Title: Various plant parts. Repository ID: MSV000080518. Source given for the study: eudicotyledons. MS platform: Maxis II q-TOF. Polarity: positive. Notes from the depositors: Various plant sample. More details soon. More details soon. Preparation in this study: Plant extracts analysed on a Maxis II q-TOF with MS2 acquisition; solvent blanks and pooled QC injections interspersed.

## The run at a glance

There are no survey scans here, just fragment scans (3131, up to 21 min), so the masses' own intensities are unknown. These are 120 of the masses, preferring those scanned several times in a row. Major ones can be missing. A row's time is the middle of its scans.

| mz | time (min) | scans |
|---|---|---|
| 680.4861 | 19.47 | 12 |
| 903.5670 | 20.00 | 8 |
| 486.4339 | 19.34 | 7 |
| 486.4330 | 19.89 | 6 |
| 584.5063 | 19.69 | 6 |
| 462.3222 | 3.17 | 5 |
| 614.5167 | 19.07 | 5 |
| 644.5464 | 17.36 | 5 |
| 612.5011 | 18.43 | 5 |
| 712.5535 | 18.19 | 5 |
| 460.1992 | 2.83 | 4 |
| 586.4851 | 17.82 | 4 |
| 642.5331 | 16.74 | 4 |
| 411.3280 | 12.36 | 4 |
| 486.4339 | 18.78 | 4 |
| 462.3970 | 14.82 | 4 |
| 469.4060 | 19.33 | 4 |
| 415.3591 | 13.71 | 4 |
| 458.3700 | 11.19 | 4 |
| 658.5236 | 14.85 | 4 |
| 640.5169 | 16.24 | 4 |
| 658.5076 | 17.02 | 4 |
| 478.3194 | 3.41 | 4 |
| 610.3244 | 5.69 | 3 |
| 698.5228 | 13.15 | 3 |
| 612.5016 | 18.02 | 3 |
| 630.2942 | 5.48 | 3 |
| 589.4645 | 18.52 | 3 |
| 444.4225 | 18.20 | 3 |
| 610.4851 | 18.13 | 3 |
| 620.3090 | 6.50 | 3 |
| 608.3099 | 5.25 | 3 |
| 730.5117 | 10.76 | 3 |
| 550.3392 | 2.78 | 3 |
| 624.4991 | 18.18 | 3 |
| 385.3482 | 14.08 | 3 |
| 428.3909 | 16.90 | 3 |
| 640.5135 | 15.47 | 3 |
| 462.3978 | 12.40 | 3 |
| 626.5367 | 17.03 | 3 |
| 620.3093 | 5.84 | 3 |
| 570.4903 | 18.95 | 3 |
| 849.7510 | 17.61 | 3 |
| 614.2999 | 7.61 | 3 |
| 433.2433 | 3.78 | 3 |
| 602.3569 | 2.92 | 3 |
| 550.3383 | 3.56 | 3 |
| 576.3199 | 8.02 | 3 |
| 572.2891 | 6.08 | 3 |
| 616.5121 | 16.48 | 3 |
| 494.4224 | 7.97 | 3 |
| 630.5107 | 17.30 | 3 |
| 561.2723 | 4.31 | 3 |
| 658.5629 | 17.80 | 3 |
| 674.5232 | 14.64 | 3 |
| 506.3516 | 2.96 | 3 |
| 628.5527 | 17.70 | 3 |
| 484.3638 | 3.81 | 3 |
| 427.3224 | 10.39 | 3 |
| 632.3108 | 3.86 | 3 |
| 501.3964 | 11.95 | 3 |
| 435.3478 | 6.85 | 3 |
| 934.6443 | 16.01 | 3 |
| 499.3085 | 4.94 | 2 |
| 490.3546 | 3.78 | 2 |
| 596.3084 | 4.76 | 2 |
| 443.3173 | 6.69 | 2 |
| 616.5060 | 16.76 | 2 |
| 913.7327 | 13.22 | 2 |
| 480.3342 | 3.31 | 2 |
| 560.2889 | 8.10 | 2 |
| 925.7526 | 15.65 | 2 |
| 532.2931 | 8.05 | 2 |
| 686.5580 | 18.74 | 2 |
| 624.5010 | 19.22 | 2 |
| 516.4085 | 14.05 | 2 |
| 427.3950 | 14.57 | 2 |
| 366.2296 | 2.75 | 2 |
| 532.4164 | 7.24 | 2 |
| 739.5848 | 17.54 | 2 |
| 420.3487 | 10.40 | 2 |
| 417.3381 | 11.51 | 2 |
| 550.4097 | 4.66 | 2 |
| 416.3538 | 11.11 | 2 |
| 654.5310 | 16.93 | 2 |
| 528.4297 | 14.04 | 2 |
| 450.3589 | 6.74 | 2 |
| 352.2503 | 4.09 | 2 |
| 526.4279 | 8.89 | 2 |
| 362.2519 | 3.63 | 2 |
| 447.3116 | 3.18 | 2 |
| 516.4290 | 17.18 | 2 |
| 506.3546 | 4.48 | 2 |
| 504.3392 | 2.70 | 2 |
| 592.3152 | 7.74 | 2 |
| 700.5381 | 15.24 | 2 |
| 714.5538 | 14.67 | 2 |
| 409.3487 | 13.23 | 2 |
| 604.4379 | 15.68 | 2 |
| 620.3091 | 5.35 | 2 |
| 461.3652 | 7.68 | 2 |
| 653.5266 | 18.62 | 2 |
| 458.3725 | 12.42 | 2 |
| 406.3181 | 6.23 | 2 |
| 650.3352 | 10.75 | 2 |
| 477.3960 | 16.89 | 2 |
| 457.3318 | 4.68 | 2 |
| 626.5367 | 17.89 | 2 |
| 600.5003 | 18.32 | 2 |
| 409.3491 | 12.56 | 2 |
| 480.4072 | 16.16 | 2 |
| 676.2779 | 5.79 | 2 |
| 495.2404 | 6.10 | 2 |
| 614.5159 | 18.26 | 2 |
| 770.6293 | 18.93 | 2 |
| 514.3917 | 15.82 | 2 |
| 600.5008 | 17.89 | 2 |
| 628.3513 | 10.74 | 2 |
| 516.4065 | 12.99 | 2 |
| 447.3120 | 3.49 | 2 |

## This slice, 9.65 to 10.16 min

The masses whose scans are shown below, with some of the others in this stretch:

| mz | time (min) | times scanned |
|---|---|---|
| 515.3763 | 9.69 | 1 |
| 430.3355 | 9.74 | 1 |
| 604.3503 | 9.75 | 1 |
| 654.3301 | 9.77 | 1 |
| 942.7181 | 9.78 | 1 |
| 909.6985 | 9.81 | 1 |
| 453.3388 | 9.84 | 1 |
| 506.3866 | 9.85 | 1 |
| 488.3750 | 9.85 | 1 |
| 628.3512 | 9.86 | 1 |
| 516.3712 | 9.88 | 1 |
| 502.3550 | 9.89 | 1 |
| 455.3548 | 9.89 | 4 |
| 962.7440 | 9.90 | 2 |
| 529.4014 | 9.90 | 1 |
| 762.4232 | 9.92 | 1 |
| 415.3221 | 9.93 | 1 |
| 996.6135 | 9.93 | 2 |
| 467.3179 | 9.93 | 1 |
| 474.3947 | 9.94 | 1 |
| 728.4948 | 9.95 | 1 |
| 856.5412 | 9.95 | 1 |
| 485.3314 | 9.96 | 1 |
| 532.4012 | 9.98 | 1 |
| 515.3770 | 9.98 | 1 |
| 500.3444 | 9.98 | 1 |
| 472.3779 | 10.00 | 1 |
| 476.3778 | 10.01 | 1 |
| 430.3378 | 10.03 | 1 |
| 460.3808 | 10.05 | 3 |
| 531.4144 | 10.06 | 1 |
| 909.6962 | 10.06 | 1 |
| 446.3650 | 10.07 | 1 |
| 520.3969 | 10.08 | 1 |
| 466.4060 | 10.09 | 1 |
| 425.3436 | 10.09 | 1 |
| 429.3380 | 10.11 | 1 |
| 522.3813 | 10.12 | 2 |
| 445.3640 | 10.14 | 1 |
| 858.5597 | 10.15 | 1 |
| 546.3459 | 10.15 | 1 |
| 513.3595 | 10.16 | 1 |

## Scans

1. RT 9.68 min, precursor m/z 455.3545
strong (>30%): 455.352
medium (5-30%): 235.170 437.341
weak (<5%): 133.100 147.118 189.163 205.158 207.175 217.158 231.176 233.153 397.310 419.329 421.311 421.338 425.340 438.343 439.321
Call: Ion formula C30H47O3+; adduct and structure open.
Peak assignments:
- m/z 455.352 precursor
- m/z 439.321 C29H43O3+ (CH4 lost)
- m/z 437.341 C30H45O2+ (H2O lost)
- m/z 425.340 C29H45O2+ (CH2O lost)
- m/z 421.311 C29H41O2+
- m/z 419.329 C30H43O+ (2 H2O lost)
- m/z 397.310 C27H41O2+ (C3H6O lost)
- m/z 235.170 C15H23O2+
- m/z 233.153 C15H21O2+
- m/z 231.176 C16H23O+
- m/z 217.158 C15H21O+
- m/z 207.175 C14H23O+
- m/z 205.158 C14H21O+

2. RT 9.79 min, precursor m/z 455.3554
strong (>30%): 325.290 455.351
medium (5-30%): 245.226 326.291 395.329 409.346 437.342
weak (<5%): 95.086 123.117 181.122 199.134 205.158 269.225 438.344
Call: Ion formula C30H47O3+; adduct and structure open.
Peak assignments:
- m/z 455.351 precursor
- m/z 437.342 C30H45O2+ (H2O lost)
- m/z 409.346 C29H45O+ (CH2O2 lost)
- m/z 395.329 C28H43O+ (C2H4O2 lost)
- m/z 325.290 C24H37+ (C6H10O3 lost)
- m/z 245.226 C18H29+
- m/z 199.134 C11H19O3+

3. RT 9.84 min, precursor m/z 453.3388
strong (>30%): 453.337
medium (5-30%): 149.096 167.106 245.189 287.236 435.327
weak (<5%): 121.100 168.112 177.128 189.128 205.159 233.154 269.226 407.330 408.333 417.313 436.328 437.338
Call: Ion formula C30H45O3+; adduct and structure open.
Peak assignments:
- m/z 453.337 precursor
- m/z 435.327 C30H43O2+ (H2O lost)
- m/z 417.313 C30H41O+ (2 H2O lost)
- m/z 407.330 C29H43O+ (CH2O2 lost)
- m/z 287.236 C20H31O+ (C10H14O2 lost)
- m/z 269.226 C20H29+ (C10H16O3 lost)
- m/z 245.189 C17H25O+
- m/z 233.154 C15H21O2+
- m/z 205.159 C14H21O+
- m/z 189.128 C13H17O+
- m/z 177.128 C12H17O+
- m/z 167.106 C10H15O2+
- m/z 149.096 C10H13O+

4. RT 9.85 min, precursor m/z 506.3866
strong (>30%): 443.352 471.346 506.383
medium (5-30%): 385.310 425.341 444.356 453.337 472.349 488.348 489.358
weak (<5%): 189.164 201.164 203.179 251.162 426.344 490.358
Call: Ion formula C30H52NO5+; adduct and structure open.
Peak assignments:
- m/z 506.383 precursor
- m/z 489.358 C30H49O5+ (NH3 lost)
- m/z 471.346 C30H47O4+ (H2O + NH3 lost)
- m/z 453.337 C30H45O3+ (2 H2O + NH3 lost)
- m/z 443.352 C29H47O3+ (CH5NO2 lost)
- m/z 425.341 C29H45O2+
- m/z 385.310 C26H41O2+ (C4H11NO3 lost)
- m/z 201.164 C15H21+

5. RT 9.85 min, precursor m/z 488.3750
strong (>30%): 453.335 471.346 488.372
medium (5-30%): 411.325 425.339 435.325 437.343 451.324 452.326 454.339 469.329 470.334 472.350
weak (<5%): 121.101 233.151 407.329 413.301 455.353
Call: Ion C30H50NO4+, likely [M+NH4]+ of C30H46O4; structure open.
Peak assignments:
- m/z 488.372 precursor
- m/z 471.346 C30H47O4+ (NH3 lost)
- m/z 453.335 C30H45O3+ (H2O + NH3 lost)
- m/z 452.326 C30H44O3+•
- m/z 435.325 C30H43O2+ (2 H2O + NH3 lost)
- m/z 411.325 C28H43O2+ (C2H7NO2 lost)
- m/z 407.329 C29H43O+

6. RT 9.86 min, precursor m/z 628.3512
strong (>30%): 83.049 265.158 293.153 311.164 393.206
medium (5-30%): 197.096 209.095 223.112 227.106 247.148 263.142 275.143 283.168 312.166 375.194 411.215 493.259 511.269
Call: Tentative formulas, best first: C35H50NO9+, score 0.36.

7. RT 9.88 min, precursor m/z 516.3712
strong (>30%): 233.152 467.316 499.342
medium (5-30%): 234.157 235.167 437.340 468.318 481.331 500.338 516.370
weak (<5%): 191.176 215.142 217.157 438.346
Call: Ion C31H50NO5+, likely [M+NH4]+ of C31H46O5; structure open.
Peak assignments:
- m/z 516.370 precursor
- m/z 500.338 C30H46NO5+ (CH4 lost)
- m/z 499.342 C31H47O5+ (NH3 lost)
- m/z 481.331 C31H45O4+ (H2O + NH3 lost)
- m/z 467.316 C30H43O4+
- m/z 437.340 C30H45O2+ (CH5NO3 lost)
- m/z 233.152 C15H21O2+

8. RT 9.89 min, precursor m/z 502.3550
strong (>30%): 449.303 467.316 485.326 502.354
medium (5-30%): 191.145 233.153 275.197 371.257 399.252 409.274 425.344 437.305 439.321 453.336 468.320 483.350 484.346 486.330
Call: Ion formula C30H48NO5+; adduct and structure open.
Peak assignments:
- m/z 502.354 precursor
- m/z 485.326 C30H45O5+ (NH3 lost)
- m/z 467.316 C30H43O4+ (H2O + NH3 lost)
- m/z 449.303 C30H41O3+ (2 H2O + NH3 lost)
- m/z 439.321 C29H43O3+ (CH5NO2 lost)
- m/z 437.305 C29H41O3+
- m/z 409.274 C27H37O3+
- m/z 399.252 C25H35O4+ (C5H13NO lost)
- m/z 371.257 C24H35O3+ (C6H13NO2 lost)
- m/z 233.153 C15H21O2+

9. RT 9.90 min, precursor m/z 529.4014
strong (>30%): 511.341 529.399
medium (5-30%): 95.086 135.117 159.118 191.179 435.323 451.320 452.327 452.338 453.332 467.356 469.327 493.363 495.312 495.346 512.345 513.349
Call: Ion formula C32H53N2O4+; adduct and structure open. Another ion of the same compound would help confirm this.

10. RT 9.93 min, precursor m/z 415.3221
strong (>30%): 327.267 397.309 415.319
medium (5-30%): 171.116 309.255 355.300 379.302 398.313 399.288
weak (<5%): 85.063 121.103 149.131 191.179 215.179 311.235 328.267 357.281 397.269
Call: Ion C27H43O3+, likely [M+H]+ of C27H42O3; structure open.
Peak assignments:
- m/z 415.319 precursor
- m/z 399.288 C26H39O3+ (CH4 lost)
- m/z 397.309 C27H41O2+ (H2O lost)
- m/z 355.300 C25H39O+ (C2H4O2 lost)
- m/z 327.267 C23H35O+ (C4H8O2 lost)
- m/z 171.116 C13H15+

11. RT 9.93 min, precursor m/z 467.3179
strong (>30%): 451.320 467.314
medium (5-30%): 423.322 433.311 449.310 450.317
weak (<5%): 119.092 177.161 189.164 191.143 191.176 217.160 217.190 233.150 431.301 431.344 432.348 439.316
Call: Ion formula C30H43O4+; adduct and structure open.

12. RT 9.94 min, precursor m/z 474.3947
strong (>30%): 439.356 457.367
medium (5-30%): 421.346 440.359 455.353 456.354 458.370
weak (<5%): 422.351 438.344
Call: Ion C30H52NO3+, likely [M+NH4]+ of C30H48O3; structure open.
Peak assignments:
- m/z 457.367 C30H49O3+ (NH3 lost)
- m/z 439.356 C30H47O2+ (H2O + NH3 lost)
- m/z 421.346 C30H45O+ (2 H2O + NH3 lost)

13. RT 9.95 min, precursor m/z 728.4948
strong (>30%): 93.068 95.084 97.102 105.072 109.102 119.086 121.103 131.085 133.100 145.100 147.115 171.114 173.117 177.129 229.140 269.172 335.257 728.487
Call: Small ions: 145.100 C11H13+, 131.085 C10H11+, 119.086 C9H11+, 97.102 C7H13+.

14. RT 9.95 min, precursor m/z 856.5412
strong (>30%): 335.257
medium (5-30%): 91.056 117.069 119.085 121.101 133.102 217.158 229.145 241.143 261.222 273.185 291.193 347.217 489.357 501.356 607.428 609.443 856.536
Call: Small ions: 119.085 C9H11+, 117.069 C9H9+.

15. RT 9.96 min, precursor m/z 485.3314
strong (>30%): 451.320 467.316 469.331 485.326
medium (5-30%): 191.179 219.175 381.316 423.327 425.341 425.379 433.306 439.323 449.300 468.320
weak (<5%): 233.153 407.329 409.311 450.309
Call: Ion formula C30H45O5+; adduct and structure open.

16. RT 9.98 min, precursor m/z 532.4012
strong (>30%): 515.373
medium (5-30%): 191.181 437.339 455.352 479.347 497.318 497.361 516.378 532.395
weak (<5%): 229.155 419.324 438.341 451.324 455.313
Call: Ion formula C32H54NO5+; adduct and structure open.
Peak assignments:
- m/z 532.395 precursor
- m/z 515.373 C32H51O5+ (NH3 lost)
- m/z 497.361 C32H49O4+ (H2O + NH3 lost)
- m/z 455.352 C30H47O3+ (C2H7NO2 lost)
- m/z 437.339 C30H45O2+

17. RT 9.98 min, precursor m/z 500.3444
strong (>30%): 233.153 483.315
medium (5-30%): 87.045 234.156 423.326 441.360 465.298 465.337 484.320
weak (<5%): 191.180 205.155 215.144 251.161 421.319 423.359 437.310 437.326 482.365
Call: Mass differences fit NH3 to 483.315. Small ions: 87.045 C4H7O2+.

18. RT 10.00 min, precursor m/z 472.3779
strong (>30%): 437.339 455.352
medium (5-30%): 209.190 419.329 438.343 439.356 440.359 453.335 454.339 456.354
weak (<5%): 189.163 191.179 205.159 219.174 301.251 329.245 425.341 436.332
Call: Ion C30H50NO3+, likely [M+NH4]+ of C30H46O3; structure open.
Peak assignments:
- m/z 455.352 C30H47O3+ (NH3 lost)
- m/z 437.339 C30H45O2+ (H2O + NH3 lost)
- m/z 419.329 C30H43O+ (2 H2O + NH3 lost)
- m/z 209.190 C14H25O+

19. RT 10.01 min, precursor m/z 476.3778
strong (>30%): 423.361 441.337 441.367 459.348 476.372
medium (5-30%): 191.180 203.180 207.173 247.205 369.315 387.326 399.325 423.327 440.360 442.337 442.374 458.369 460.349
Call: Mass differences fit NH3 to 459.348, H2O + NH3 to 441.337.

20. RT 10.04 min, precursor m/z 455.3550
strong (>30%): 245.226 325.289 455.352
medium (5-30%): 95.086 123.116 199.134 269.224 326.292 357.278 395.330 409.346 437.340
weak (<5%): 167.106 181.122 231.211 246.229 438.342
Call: Ion formula C30H47O3+; adduct and structure open.
Peak assignments:
- m/z 455.352 precursor
- m/z 437.340 C30H45O2+ (H2O lost)
- m/z 409.346 C29H45O+ (CH2O2 lost)
- m/z 395.330 C28H43O+ (C2H4O2 lost)
- m/z 357.278 C24H37O2+ (C6H10O lost)
- m/z 325.289 C24H37+ (C6H10O3 lost)
- m/z 245.226 C18H29+
- m/z 199.134 C11H19O3+
- m/z 181.122 C11H17O2+
- m/z 167.106 C10H15O2+
- m/z 95.086 C7H11+

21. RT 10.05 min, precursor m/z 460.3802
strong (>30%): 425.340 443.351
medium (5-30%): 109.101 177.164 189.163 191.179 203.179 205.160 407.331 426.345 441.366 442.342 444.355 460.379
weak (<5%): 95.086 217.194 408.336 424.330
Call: Ion formula C29H50NO3+; adduct and structure open.
Peak assignments:
- m/z 460.379 precursor
- m/z 443.351 C29H47O3+ (NH3 lost)
- m/z 425.340 C29H45O2+ (H2O + NH3 lost)
- m/z 407.331 C29H43O+ (2 H2O + NH3 lost)
- m/z 217.194 C16H25+
- m/z 177.164 C13H21+
- m/z 109.101 C8H13+
- m/z 95.086 C7H11+

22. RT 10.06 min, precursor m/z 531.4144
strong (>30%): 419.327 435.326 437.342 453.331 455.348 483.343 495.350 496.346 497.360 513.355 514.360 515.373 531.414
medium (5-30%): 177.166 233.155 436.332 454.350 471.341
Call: No annotation.

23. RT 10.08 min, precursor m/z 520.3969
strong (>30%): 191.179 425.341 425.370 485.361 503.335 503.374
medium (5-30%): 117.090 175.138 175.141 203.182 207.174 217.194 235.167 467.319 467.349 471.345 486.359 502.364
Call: Unassigned.

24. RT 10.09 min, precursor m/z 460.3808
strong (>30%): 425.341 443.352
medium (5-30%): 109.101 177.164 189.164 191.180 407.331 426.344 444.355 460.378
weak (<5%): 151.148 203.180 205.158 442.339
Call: Ion formula C29H50NO3+; adduct and structure open.
Peak assignments:
- m/z 460.378 precursor
- m/z 443.352 C29H47O3+ (NH3 lost)
- m/z 425.341 C29H45O2+ (H2O + NH3 lost)
- m/z 407.331 C29H43O+ (2 H2O + NH3 lost)
- m/z 177.164 C13H21+
- m/z 109.101 C8H13+

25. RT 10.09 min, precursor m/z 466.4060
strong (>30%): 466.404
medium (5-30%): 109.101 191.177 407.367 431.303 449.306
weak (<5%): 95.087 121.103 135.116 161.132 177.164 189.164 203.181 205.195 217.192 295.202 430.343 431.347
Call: Ion formula C32H52NO+; adduct and structure open.

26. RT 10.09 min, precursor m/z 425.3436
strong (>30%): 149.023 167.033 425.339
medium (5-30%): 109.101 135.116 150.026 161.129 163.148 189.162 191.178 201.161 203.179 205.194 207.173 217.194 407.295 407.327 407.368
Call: Ion formula probably C29H45O2+.

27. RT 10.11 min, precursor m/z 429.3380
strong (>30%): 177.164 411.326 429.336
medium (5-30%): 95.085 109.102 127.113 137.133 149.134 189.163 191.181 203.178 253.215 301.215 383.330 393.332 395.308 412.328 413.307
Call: Ion formula C28H45O3+; adduct and structure open.
Peak assignments:
- m/z 429.336 precursor
- m/z 413.307 C27H41O3+ (CH4 lost)
- m/z 411.326 C28H43O2+ (H2O lost)
- m/z 383.330 C27H43O+ (CH2O2 lost)
- m/z 301.215 C20H29O2+ (C8H16O lost)
- m/z 253.215 C16H29O2+ (C12H16O lost)
- m/z 177.164 C13H21+
- m/z 137.133 C10H17+
- m/z 127.113 C8H15O+
- m/z 109.102 C8H13+
- m/z 95.085 C7H11+

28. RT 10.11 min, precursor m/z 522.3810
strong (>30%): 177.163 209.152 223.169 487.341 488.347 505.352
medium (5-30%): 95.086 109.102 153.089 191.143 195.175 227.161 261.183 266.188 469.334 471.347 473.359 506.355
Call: Ion C30H52NO6+, likely [M+NH4]+ of C30H48O6; structure open.
Peak assignments:
- m/z 505.352 C30H49O6+ (NH3 lost)
- m/z 488.347 C30H48O5+•
- m/z 487.341 C30H47O5+ (H2O + NH3 lost)
- m/z 266.188 C16H26O3+•
- m/z 223.169 C14H23O2+
- m/z 195.175 C13H23O+
- m/z 191.143 C13H19O+
- m/z 177.163 C13H21+
- m/z 109.102 C8H13+
- m/z 95.086 C7H11+

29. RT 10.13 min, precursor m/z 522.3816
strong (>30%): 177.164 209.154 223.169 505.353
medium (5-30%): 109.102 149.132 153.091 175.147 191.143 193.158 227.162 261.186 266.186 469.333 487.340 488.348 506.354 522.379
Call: Ion C30H52NO6+, likely [M+NH4]+ of C30H48O6; structure open.
Peak assignments:
- m/z 522.379 precursor
- m/z 505.353 C30H49O6+ (NH3 lost)
- m/z 488.348 C30H48O5+•
- m/z 487.340 C30H47O5+ (H2O + NH3 lost)
- m/z 469.333 C30H45O4+ (2 H2O + NH3 lost)
- m/z 266.186 C16H26O3+•
- m/z 261.186 C17H25O2+
- m/z 223.169 C14H23O2+
- m/z 209.154 C13H21O2+
- m/z 193.158 C13H21O+
- m/z 191.143 C13H19O+
- m/z 177.164 C13H21+
- m/z 153.091 C9H13O2+
- m/z 109.102 C8H13+

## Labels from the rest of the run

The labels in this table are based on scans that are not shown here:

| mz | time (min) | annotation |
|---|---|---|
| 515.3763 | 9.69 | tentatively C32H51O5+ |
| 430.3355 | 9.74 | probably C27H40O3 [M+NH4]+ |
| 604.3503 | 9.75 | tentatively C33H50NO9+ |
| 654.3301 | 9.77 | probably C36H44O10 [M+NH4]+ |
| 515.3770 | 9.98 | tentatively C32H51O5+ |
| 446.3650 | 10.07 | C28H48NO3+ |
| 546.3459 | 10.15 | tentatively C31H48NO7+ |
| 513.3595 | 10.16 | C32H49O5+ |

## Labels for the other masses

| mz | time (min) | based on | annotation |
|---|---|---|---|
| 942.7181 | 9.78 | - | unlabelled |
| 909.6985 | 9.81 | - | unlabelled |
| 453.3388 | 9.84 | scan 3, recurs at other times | C30H45O3+ (perhaps background, or a peak's tail) |
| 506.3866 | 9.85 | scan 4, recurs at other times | C30H52NO5+ (perhaps background, or a peak's tail) |
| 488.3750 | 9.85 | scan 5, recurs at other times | probably C30H46O4 [M+NH4]+ (perhaps background, or a peak's tail) |
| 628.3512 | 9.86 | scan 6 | unlabelled |
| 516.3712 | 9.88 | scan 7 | probably C31H46O5 [M+NH4]+ |
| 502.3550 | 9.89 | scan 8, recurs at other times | C30H48NO5+ (perhaps background, or a peak's tail) |
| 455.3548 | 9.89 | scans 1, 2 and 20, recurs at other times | C30H47O3+ (perhaps background, or a peak's tail) |
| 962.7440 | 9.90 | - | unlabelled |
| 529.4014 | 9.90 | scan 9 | probably C32H53N2O4+ |
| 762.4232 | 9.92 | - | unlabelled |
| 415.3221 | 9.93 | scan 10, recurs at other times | probably C27H42O3 [M+H]+ (perhaps background, or a peak's tail) |
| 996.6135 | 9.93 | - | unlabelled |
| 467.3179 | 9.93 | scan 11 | probably C30H43O4+ |
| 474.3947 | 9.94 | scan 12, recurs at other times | probably C30H48O3 [M+NH4]+ (perhaps background, or a peak's tail) |
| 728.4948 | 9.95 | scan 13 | unlabelled |
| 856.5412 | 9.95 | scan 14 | unlabelled |
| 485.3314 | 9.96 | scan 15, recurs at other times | probably C30H45O5+ (perhaps background, or a peak's tail) |
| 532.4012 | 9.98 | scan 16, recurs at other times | C32H54NO5+ (perhaps background, or a peak's tail) |
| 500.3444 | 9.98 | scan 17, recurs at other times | unlabelled (perhaps background, or a peak's tail) |
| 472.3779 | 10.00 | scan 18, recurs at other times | probably C30H46O3 [M+NH4]+ (perhaps background, or a peak's tail) |
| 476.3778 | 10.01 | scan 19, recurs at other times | unlabelled (perhaps background, or a peak's tail) |
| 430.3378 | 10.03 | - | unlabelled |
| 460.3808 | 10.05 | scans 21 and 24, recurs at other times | C29H50NO3+ (perhaps background, or a peak's tail) |
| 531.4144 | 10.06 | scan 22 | unlabelled |
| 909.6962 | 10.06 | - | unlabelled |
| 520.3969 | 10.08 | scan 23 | unlabelled |
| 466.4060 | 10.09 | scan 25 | probably C32H52NO+ |
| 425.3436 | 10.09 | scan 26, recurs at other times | tentatively C29H45O2+ (perhaps background, or a peak's tail) |
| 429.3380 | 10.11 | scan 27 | C28H45O3+ |
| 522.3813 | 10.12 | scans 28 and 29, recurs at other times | probably C30H48O6 [M+NH4]+ (perhaps background, or a peak's tail) |
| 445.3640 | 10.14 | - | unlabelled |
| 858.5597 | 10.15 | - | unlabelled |